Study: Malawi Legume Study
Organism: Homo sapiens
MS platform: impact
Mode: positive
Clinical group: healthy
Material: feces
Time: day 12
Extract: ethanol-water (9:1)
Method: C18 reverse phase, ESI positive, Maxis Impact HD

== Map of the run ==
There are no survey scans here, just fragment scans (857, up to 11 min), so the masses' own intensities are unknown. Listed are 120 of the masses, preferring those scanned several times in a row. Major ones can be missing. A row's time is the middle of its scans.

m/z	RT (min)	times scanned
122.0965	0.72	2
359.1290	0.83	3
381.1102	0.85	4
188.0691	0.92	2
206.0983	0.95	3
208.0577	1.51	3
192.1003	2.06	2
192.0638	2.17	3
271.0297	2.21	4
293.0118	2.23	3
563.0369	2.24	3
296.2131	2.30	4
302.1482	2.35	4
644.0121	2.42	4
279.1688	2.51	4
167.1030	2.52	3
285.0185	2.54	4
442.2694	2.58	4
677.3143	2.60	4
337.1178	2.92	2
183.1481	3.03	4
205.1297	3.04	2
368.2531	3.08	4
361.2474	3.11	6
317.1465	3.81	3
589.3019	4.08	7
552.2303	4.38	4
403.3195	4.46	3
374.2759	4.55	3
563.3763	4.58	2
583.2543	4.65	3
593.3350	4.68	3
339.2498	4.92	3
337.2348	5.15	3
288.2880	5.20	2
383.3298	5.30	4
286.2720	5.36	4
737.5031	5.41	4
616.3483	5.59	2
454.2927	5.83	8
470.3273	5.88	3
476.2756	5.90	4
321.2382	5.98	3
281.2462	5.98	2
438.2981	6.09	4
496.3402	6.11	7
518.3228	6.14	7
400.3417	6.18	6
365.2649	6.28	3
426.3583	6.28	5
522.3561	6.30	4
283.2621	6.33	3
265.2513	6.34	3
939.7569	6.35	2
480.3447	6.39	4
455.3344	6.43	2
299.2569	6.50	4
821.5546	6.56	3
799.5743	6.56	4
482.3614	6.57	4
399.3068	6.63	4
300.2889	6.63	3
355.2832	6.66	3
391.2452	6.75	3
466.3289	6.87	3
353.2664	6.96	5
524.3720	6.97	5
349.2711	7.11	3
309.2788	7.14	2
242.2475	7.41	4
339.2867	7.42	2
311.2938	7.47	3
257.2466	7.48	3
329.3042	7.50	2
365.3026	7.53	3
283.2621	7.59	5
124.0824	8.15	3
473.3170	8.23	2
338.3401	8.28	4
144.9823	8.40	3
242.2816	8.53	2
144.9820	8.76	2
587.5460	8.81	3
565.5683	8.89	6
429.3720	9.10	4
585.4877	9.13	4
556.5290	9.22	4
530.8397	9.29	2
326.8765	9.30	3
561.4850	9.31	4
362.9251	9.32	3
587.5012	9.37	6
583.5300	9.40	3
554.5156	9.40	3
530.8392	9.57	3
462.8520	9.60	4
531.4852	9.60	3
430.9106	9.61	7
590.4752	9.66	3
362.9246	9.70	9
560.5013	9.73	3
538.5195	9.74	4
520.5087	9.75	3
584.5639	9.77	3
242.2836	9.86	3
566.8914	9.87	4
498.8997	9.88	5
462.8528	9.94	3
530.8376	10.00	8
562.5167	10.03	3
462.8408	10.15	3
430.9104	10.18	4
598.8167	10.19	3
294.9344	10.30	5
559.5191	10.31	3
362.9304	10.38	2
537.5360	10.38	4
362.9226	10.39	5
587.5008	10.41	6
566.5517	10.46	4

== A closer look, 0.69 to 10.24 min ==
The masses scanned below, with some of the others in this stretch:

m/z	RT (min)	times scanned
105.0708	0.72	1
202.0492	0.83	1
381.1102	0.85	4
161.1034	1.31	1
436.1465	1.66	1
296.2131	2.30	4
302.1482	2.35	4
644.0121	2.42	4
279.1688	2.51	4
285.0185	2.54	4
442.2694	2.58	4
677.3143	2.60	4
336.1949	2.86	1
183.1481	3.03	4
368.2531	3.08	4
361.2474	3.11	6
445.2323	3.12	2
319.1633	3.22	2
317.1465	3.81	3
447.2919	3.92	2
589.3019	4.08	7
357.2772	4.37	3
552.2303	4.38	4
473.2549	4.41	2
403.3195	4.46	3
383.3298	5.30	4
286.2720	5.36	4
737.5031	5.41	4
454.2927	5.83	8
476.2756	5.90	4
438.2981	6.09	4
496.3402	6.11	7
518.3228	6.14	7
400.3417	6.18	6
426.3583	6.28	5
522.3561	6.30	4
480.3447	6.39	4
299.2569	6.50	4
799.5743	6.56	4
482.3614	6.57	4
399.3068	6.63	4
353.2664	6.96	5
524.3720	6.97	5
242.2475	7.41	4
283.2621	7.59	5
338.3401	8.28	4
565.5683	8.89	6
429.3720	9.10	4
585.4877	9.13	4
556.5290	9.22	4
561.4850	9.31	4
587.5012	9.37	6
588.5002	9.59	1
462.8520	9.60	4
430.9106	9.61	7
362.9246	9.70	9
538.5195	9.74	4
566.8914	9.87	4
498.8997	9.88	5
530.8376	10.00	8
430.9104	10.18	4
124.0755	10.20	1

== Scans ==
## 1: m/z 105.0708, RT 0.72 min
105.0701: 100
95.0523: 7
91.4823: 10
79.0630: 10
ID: Best ion formula, uncertain: C8H9+. A better scan would help confirm this.

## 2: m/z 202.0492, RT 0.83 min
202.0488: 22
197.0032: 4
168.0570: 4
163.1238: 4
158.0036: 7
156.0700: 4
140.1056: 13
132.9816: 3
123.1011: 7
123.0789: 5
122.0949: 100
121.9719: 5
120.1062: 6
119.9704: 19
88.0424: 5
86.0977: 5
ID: Tentatively Cyclamate, O=S(=O)(O)NC1CCCCC1 (C6H13NO3S, [M+Na]+). A better scan would help confirm this. (p = 0.63).
Assigned peaks:
202.0488 C6H13NNaO3S+ precursor
123.0789 C6H12NaO+ (loss of HNO2S)
122.0949 C6H13NNa+ (loss of SO3)
86.0977 C5H12N+
Possible structures for C6H13NO3S [M+Na]+ (probability):
Cyclamate, O=S(=O)(O)NC1CCCCC1: 0.63
none of these: 0.37

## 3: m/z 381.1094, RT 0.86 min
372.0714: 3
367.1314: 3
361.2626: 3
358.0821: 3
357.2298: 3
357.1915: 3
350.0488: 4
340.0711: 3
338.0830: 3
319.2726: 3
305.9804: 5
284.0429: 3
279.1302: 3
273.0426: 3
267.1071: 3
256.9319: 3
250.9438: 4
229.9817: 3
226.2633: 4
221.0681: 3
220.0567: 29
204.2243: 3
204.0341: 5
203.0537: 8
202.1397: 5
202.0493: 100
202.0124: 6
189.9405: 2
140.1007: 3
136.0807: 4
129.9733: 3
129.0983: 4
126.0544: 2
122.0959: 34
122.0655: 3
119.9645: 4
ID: Appears at about the same time as scan 2, and together they fit one molecule, C6H13NO3S, as [M+Na]+ there and [2M+Na]+ here. The ion is then C12H26N2NaO6S2+.

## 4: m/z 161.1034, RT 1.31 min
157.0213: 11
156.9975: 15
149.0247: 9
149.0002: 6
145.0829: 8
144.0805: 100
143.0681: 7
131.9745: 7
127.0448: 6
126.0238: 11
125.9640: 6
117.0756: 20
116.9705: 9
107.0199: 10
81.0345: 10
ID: Not annotated.

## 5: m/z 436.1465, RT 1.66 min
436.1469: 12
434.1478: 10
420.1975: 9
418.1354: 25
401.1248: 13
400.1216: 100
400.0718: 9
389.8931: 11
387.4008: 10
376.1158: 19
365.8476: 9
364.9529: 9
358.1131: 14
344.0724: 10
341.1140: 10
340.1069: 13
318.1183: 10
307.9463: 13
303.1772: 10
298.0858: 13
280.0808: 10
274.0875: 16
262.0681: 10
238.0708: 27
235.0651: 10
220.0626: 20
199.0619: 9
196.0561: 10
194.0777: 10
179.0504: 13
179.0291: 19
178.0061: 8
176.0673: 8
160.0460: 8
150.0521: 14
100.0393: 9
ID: Ranked ion formulas (unconfirmed): C21H21F3N3O4+, score 0.27. Losses from the precursor: H2O to 418.1354. Fragments with one fitting formula: 100.0393 C4H6NO2+.

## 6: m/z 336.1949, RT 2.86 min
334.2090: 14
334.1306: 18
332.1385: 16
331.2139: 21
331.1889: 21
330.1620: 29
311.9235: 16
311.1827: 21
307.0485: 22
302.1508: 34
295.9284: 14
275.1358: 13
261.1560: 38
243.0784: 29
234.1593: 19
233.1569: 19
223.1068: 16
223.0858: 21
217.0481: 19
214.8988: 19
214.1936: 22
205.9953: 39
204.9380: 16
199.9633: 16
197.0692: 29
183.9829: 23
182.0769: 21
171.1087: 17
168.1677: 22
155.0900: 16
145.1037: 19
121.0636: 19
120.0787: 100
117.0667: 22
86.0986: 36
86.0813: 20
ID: Best ion formula, uncertain: C17H26N3O4+. A better scan would help confirm this. Some main peaks are unassigned, so the spectrum may be mixed.

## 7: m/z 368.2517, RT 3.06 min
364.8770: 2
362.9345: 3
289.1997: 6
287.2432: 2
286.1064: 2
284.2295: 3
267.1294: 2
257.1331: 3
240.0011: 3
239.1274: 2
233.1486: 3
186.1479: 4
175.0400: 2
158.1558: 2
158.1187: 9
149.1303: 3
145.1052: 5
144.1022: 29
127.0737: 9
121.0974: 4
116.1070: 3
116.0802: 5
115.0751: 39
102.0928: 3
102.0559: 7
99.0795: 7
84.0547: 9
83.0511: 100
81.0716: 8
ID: Best ion formula, uncertain: C19H34N3O4+. A better scan would help confirm this. Some main peaks are unassigned, so the spectrum may be mixed.

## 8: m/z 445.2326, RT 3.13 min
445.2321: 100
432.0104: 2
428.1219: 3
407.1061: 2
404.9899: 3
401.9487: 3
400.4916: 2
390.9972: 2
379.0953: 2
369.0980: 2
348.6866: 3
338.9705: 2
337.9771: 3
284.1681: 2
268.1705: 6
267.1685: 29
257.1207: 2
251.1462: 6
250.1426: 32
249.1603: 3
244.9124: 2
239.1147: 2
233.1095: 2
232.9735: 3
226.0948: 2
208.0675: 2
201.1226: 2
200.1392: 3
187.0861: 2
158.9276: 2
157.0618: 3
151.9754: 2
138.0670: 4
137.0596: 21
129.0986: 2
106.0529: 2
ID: Ion C24H33N2O6+, likely [M+H]+ of C24H32N2O6; structure open. (p = 0.74).
Assigned peaks:
445.2321 C24H33N2O6+ precursor
250.1426 C14H20NO3+
249.1603 C14H21N2O2+
201.1226 C9H17N2O3+
187.0861 C11H11N2O+
157.0618 C6H9N2O3+
137.0596 C8H9O2+
Possible structures for C24H32N2O6 [M+H]+ (probability):
JBIR-94, COc1cc(CCC(=O)NCCCCNC(=O)CCc2ccc(O)c(OC)c2)ccc1O: 0.40
none of these: 0.60

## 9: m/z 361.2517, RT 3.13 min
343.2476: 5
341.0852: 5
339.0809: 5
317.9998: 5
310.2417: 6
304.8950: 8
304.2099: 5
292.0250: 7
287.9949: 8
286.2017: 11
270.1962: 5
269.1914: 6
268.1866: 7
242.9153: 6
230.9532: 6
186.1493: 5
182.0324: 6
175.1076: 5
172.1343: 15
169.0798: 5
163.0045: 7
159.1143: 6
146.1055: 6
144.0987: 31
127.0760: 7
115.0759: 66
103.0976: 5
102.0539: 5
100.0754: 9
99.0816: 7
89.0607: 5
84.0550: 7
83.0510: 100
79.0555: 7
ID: Fragments with one fitting formula: 172.1343 C9H18NO2+, 103.0976 C3H11N4+, 99.0816 C6H11O+, 89.0607 C4H9O2+, 79.0555 C6H7+.

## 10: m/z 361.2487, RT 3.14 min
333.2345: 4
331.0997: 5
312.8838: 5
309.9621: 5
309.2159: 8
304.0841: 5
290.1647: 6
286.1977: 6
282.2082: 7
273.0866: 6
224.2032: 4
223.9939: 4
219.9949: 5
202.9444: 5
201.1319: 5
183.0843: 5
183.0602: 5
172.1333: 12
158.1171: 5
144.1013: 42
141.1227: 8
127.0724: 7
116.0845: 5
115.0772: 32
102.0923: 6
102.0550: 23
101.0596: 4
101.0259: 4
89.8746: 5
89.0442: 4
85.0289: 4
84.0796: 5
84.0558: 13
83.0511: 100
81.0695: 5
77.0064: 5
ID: Fragments with one fitting formula: 102.0923 C5H12NO+, 102.0550 C4H8NO2+.

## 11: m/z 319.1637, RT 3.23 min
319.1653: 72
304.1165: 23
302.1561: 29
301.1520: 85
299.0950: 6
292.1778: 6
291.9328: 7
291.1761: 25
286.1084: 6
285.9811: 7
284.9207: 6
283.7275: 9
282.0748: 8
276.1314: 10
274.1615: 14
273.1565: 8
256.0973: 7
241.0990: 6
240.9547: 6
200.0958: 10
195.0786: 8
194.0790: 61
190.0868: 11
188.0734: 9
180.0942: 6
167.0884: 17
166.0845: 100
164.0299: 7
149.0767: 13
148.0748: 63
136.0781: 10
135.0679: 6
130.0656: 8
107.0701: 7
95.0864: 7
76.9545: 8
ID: The ion is C17H23N2O4+. A better scan would help confirm this. Some main peaks are unassigned, so the spectrum may be mixed.

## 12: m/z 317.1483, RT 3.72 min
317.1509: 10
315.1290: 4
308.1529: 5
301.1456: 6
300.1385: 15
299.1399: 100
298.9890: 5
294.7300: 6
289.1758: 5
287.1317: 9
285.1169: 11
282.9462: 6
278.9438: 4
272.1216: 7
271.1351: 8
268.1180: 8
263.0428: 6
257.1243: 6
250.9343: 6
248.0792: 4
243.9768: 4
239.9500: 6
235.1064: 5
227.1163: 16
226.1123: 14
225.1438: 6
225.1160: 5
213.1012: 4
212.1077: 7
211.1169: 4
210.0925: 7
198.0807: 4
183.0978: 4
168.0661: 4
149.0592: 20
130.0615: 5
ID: Ion C17H21N2O4+, likely [M+H]+ of C17H20N2O4; structure open. A better scan would help confirm this. (p = 0.75).
Assigned peaks:
317.1509 C17H21N2O4+ precursor
299.1399 C17H19N2O3+ (loss of H2O)
235.1064 C12H15N2O3+ (loss of C5H6O)
227.1163 C14H15N2O+ (loss of C3H6O3)
212.1077 C14H14NO+
210.0925 C14H12NO+
168.0661 C8H10NO3+
149.0592 C9H9O2+

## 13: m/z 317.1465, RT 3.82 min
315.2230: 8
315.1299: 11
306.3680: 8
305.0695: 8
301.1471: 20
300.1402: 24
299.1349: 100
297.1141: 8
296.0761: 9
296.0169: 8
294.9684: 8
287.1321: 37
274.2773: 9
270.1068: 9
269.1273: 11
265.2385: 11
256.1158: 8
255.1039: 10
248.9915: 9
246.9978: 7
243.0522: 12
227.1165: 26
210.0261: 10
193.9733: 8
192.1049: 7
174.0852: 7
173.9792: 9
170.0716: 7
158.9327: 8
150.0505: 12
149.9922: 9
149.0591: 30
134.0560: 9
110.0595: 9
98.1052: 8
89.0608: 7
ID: Losses from the precursor: H2O to 299.1349. Fragments with one fitting formula: 89.0608 C4H9O2+.

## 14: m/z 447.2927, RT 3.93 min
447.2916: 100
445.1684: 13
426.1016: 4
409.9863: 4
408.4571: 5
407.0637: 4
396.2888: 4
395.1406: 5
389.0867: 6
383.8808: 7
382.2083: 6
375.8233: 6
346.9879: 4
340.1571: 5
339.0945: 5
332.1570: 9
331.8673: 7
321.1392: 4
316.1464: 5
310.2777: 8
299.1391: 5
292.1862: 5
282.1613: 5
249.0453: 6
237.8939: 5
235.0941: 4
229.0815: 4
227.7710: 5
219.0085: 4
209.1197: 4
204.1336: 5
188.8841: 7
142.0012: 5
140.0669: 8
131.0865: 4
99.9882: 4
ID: Best ion formula, uncertain: C21H44NaO8+. Another ion of the same compound would help confirm this.

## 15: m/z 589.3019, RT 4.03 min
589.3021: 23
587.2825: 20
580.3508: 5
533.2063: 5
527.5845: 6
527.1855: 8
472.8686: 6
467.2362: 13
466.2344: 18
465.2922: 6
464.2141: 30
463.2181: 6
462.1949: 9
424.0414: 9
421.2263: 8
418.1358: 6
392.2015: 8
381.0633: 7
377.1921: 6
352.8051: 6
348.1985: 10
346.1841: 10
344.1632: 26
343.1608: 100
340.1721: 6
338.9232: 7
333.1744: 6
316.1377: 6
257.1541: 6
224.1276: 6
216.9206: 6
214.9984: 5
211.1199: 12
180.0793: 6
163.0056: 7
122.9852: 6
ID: Best ion formula, uncertain: C33H41N4O6+. (p = 0.64).
Assigned peaks:
589.3021 C33H41N4O6+ precursor
467.2362 C30H31N2O3+
465.2922 C32H37N2O+
392.2015 C28H26NO+
377.1921 C28H25O+
348.1985 C23H26NO2+
343.1608 C14H23N4O6+
340.1721 C24H22NO+
333.1744 C13H25N4O6+
257.1541 C17H21O2+
224.1276 C12H18NO3+
211.1199 C9H15N4O2+
Possible structures for C33H40N4O6 [M+H]+ (probability):
C=CC1=C(C)C(CC2=NC(=Cc3[nH]c(CC4NC(=O)C(C)=C4CC)c(C)c3CCC(=O)O)C(CCC(=O)O)=C2C)NC1=O: 0.43
C=CC1=C(C)C(=O)NC1CC1=NC(=Cc2[nH]c(CC3NC(=O)C(CC)=C3C)c(C)c2CCC(=O)O)C(CCC(=O)O)=C1C: 0.04
none of these: 0.53

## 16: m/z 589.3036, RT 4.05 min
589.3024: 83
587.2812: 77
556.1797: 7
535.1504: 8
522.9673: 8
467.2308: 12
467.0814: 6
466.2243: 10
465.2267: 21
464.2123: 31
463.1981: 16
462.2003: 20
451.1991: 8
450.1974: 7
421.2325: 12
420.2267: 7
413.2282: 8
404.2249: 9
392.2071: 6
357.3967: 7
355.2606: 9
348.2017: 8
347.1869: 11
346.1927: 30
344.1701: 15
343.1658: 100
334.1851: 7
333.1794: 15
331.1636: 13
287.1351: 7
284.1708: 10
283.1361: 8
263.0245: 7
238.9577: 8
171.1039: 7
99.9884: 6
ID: Ion C33H41N4O6+, likely [M+H]+ of C33H40N4O6; structure open. (p = 0.74). Likely class: Tetrapyrroles and derivatives.
Assigned peaks:
589.3024 C33H41N4O6+ precursor
466.2243 C27H32NO6+
465.2267 C28H33O6+
463.1981 C25H27N4O5+
462.2003 C26H28N3O5+
451.1991 C24H27N4O5+
421.2325 C22H33N2O6+
420.2267 C25H30N3O3+
392.2071 C21H30NO6+
346.1927 C22H24N3O+
343.1658 C19H23N2O4+
287.1351 C11H19N4O5+
Possible structures for C33H40N4O6 [M+H]+ (probability):
C=CC1=C(C)C(CC2=NC(=Cc3[nH]c(CC4NC(=O)C(C)=C4CC)c(C)c3CCC(=O)O)C(CCC(=O)O)=C2C)NC1=O: 0.39
none of these: 0.61

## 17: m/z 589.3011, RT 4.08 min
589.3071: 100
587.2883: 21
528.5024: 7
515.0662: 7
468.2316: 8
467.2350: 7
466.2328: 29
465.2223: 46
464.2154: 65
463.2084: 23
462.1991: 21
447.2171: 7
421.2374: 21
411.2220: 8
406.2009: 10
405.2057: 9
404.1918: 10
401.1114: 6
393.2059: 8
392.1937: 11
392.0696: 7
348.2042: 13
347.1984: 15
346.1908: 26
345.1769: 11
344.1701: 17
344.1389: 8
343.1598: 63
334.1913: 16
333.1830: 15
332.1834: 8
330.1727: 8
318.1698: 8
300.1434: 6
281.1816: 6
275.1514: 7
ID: Best ion formula, uncertain: C33H41N4O6+. (p = 0.64).
Assigned peaks:
589.3071 C33H41N4O6+ precursor
466.2328 C26H32N3O5+
464.2154 C26H30N3O5+
463.2084 C28H31O6+
462.1991 C26H28N3O5+
447.2171 C28H31O5+
411.2220 C19H31N4O6+
406.2009 C25H28NO4+
405.2057 C26H29O4+
401.1114 C23H17N2O5+
346.1908 C22H24N3O+
345.1769 C14H25N4O6+
344.1389 C21H18N3O2+
343.1598 C14H23N4O6+
334.1913 C21H24N3O+
318.1698 C18H24NO4+
300.1434 C14H22NO6+
281.1816 C10H25N4O5+
275.1514 C14H19N4O2+
Possible structures for C33H40N4O6 [M+H]+ (probability):
C=CC1=C(C)C(CC2=NC(=Cc3[nH]c(CC4NC(=O)C(C)=C4CC)c(C)c3CCC(=O)O)C(CCC(=O)O)=C2C)NC1=O: 0.39
none of these: 0.61

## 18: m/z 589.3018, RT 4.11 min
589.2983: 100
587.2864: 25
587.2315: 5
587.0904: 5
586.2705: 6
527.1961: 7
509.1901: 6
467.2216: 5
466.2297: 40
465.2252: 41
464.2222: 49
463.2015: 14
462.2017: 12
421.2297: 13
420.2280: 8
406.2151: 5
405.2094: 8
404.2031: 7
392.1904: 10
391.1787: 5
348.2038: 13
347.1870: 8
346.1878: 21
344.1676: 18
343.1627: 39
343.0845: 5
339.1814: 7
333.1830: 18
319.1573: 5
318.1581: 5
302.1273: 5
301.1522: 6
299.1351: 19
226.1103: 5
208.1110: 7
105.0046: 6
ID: Best ion formula, uncertain: C33H41N4O6+. (p = 0.63).
Assigned peaks:
589.2983 C33H41N4O6+ precursor
465.2252 C28H33O6+
464.2222 C31H30NO3+
462.2017 C26H28N3O5+
421.2297 C29H29N2O+
420.2280 C25H30N3O3+
391.1787 C22H23N4O3+
343.0845 C19H11N4O3+
302.1273 C19H16N3O+
299.1351 C12H19N4O5+
208.1110 C15H14N+
Possible structures for C33H40N4O6 [M+H]+ (probability):
C=CC1=C(C)C(CC2=NC(=Cc3[nH]c(CC4NC(=O)C(C)=C4CC)c(C)c3CCC(=O)O)C(CCC(=O)O)=C2C)NC1=O: 0.39
none of these: 0.61

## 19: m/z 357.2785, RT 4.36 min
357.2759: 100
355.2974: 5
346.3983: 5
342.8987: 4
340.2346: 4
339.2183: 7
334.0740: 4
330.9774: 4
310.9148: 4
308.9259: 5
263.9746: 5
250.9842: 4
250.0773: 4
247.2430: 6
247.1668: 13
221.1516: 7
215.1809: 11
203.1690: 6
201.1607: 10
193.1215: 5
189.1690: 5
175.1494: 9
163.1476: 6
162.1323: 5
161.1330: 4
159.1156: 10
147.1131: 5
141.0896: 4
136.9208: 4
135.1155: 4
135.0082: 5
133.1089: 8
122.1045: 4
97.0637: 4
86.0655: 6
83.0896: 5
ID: Best ion formula, uncertain: C24H37O2+.

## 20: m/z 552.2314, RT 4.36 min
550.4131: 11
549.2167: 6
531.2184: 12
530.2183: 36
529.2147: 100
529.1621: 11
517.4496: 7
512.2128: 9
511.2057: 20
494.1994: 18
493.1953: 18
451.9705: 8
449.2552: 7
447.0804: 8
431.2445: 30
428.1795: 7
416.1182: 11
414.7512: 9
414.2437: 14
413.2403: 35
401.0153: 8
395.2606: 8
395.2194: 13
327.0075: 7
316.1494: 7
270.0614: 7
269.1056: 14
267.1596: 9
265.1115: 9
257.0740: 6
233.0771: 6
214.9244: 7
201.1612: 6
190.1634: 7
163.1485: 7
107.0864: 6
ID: Fragments with one fitting formula: 163.1485 C12H19+, 107.0864 C8H11+.

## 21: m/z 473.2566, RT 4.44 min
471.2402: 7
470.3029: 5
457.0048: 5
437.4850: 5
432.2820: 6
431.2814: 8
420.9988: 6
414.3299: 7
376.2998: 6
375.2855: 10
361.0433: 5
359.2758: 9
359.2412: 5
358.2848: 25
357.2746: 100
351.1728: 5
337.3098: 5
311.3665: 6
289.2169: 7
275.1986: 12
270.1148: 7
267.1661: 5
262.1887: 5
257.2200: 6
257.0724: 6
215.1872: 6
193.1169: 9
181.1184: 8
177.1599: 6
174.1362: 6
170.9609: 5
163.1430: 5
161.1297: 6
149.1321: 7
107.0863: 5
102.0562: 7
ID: Ion C24H41O7S+, likely [M+H]+ of C24H40O7S; structure open. Some main peaks are unassigned, so the spectrum may be mixed.

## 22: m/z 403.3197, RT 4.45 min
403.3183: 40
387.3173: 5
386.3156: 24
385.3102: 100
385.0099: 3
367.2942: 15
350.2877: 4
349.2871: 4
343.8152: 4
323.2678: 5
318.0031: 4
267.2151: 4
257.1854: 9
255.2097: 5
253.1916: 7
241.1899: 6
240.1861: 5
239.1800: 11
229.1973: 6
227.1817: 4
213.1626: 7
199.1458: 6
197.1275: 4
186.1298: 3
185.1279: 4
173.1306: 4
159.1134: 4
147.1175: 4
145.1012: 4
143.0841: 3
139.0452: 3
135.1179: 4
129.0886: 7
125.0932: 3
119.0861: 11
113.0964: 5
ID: The ion is C26H43O3+. A better scan would help confirm this. (p = 0.95).
Assigned peaks:
403.3183 C26H43O3+ precursor
385.3102 C26H41O2+ (loss of H2O)
349.2871 C26H37+ (loss of 3 H2O)
255.2097 C19H27+
213.1626 C16H21+
119.0861 C9H11+
113.0964 C7H13O+

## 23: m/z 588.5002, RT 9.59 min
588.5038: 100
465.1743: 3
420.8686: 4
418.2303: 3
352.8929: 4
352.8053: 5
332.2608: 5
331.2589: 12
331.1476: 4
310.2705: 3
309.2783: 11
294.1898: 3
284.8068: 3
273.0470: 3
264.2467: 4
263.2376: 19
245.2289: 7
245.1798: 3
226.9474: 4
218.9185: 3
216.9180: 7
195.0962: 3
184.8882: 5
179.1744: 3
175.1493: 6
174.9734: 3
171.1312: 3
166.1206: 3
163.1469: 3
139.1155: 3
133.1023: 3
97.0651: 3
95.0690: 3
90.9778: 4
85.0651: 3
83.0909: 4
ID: Best ion formula, uncertain: C37H66NO4+. A better scan would help confirm this.

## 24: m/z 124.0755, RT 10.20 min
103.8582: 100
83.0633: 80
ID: Best ion formula, uncertain: C7H10NO+. A better scan would help confirm this.

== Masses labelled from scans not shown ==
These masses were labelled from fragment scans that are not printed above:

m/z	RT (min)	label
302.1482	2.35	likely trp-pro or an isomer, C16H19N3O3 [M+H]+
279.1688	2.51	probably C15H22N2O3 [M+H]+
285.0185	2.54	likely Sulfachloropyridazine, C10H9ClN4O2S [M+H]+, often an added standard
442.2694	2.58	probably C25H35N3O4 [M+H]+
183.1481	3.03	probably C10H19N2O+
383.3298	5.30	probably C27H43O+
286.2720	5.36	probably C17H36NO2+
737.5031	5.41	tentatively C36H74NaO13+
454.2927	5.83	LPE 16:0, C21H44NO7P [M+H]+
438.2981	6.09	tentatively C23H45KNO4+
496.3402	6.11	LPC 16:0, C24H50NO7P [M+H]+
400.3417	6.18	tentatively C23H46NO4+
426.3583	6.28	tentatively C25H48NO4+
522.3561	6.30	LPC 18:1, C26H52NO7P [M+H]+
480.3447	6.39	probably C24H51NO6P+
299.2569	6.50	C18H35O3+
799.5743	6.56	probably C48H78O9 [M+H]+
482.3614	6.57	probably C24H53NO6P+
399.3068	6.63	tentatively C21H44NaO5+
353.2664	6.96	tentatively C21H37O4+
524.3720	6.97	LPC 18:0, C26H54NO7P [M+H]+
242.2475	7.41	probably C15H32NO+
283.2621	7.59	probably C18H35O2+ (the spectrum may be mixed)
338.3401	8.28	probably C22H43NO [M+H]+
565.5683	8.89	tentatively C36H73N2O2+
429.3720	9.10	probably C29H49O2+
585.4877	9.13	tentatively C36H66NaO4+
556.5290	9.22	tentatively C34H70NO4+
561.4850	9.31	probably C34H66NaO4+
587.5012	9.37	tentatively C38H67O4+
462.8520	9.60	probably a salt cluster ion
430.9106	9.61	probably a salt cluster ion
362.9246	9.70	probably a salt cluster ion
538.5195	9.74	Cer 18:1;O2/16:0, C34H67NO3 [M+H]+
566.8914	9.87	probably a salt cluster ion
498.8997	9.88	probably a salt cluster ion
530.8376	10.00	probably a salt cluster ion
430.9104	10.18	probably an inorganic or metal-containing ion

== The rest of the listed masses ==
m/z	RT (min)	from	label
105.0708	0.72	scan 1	tentatively C8H9+
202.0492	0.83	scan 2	tentatively Cyclamate, C6H13NO3S [M+Na]+
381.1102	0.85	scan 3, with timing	probably [2M+Na]+ of the molecule that gives 202.0492 (tentatively Cyclamate)
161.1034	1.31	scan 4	unknown
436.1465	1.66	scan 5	unknown
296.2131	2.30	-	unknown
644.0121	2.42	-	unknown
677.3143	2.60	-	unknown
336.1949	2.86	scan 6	tentatively C17H26N3O4+ (the spectrum may be mixed)
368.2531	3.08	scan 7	tentatively C19H34N3O4+ (the spectrum may be mixed)
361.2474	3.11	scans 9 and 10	unknown
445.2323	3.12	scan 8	probably C24H32N2O6 [M+H]+
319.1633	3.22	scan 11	probably C17H23N2O4+ (the spectrum may be mixed)
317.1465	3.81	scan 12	probably C17H20N2O4 [M+H]+
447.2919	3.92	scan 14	tentatively C21H44NaO8+
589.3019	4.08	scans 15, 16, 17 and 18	probably C33H40N4O6 [M+H]+
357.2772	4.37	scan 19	tentatively C24H37O2+
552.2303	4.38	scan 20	unknown
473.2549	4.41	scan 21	probably C24H40O7S [M+H]+ (the spectrum may be mixed)
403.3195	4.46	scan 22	probably C26H43O3+
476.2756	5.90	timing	probably [M+Na]+ of the molecule that gives 454.2927 (LPE 16:0)
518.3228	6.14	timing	probably [M+Na]+ of the molecule that gives 496.3402 (LPC 16:0)
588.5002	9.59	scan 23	tentatively C37H66NO4+
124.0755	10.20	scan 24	tentatively C7H10NO+

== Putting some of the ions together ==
- At 0.83 min, 2 masses probably come from one molecule, tentatively Cyclamate (C6H13NO3S): 202.0492 [M+Na]+ and 381.1102 [2M+Na]+.
- At 5.83 min, 2 masses probably come from one molecule, LPE 16:0 (C21H44NO7P): 454.2927 [M+H]+ and 476.2756 [M+Na]+.
- At 6.11 min, 2 masses probably come from one molecule, LPC 16:0 (C24H50NO7P): 496.3402 [M+H]+ and 518.3228 [M+Na]+.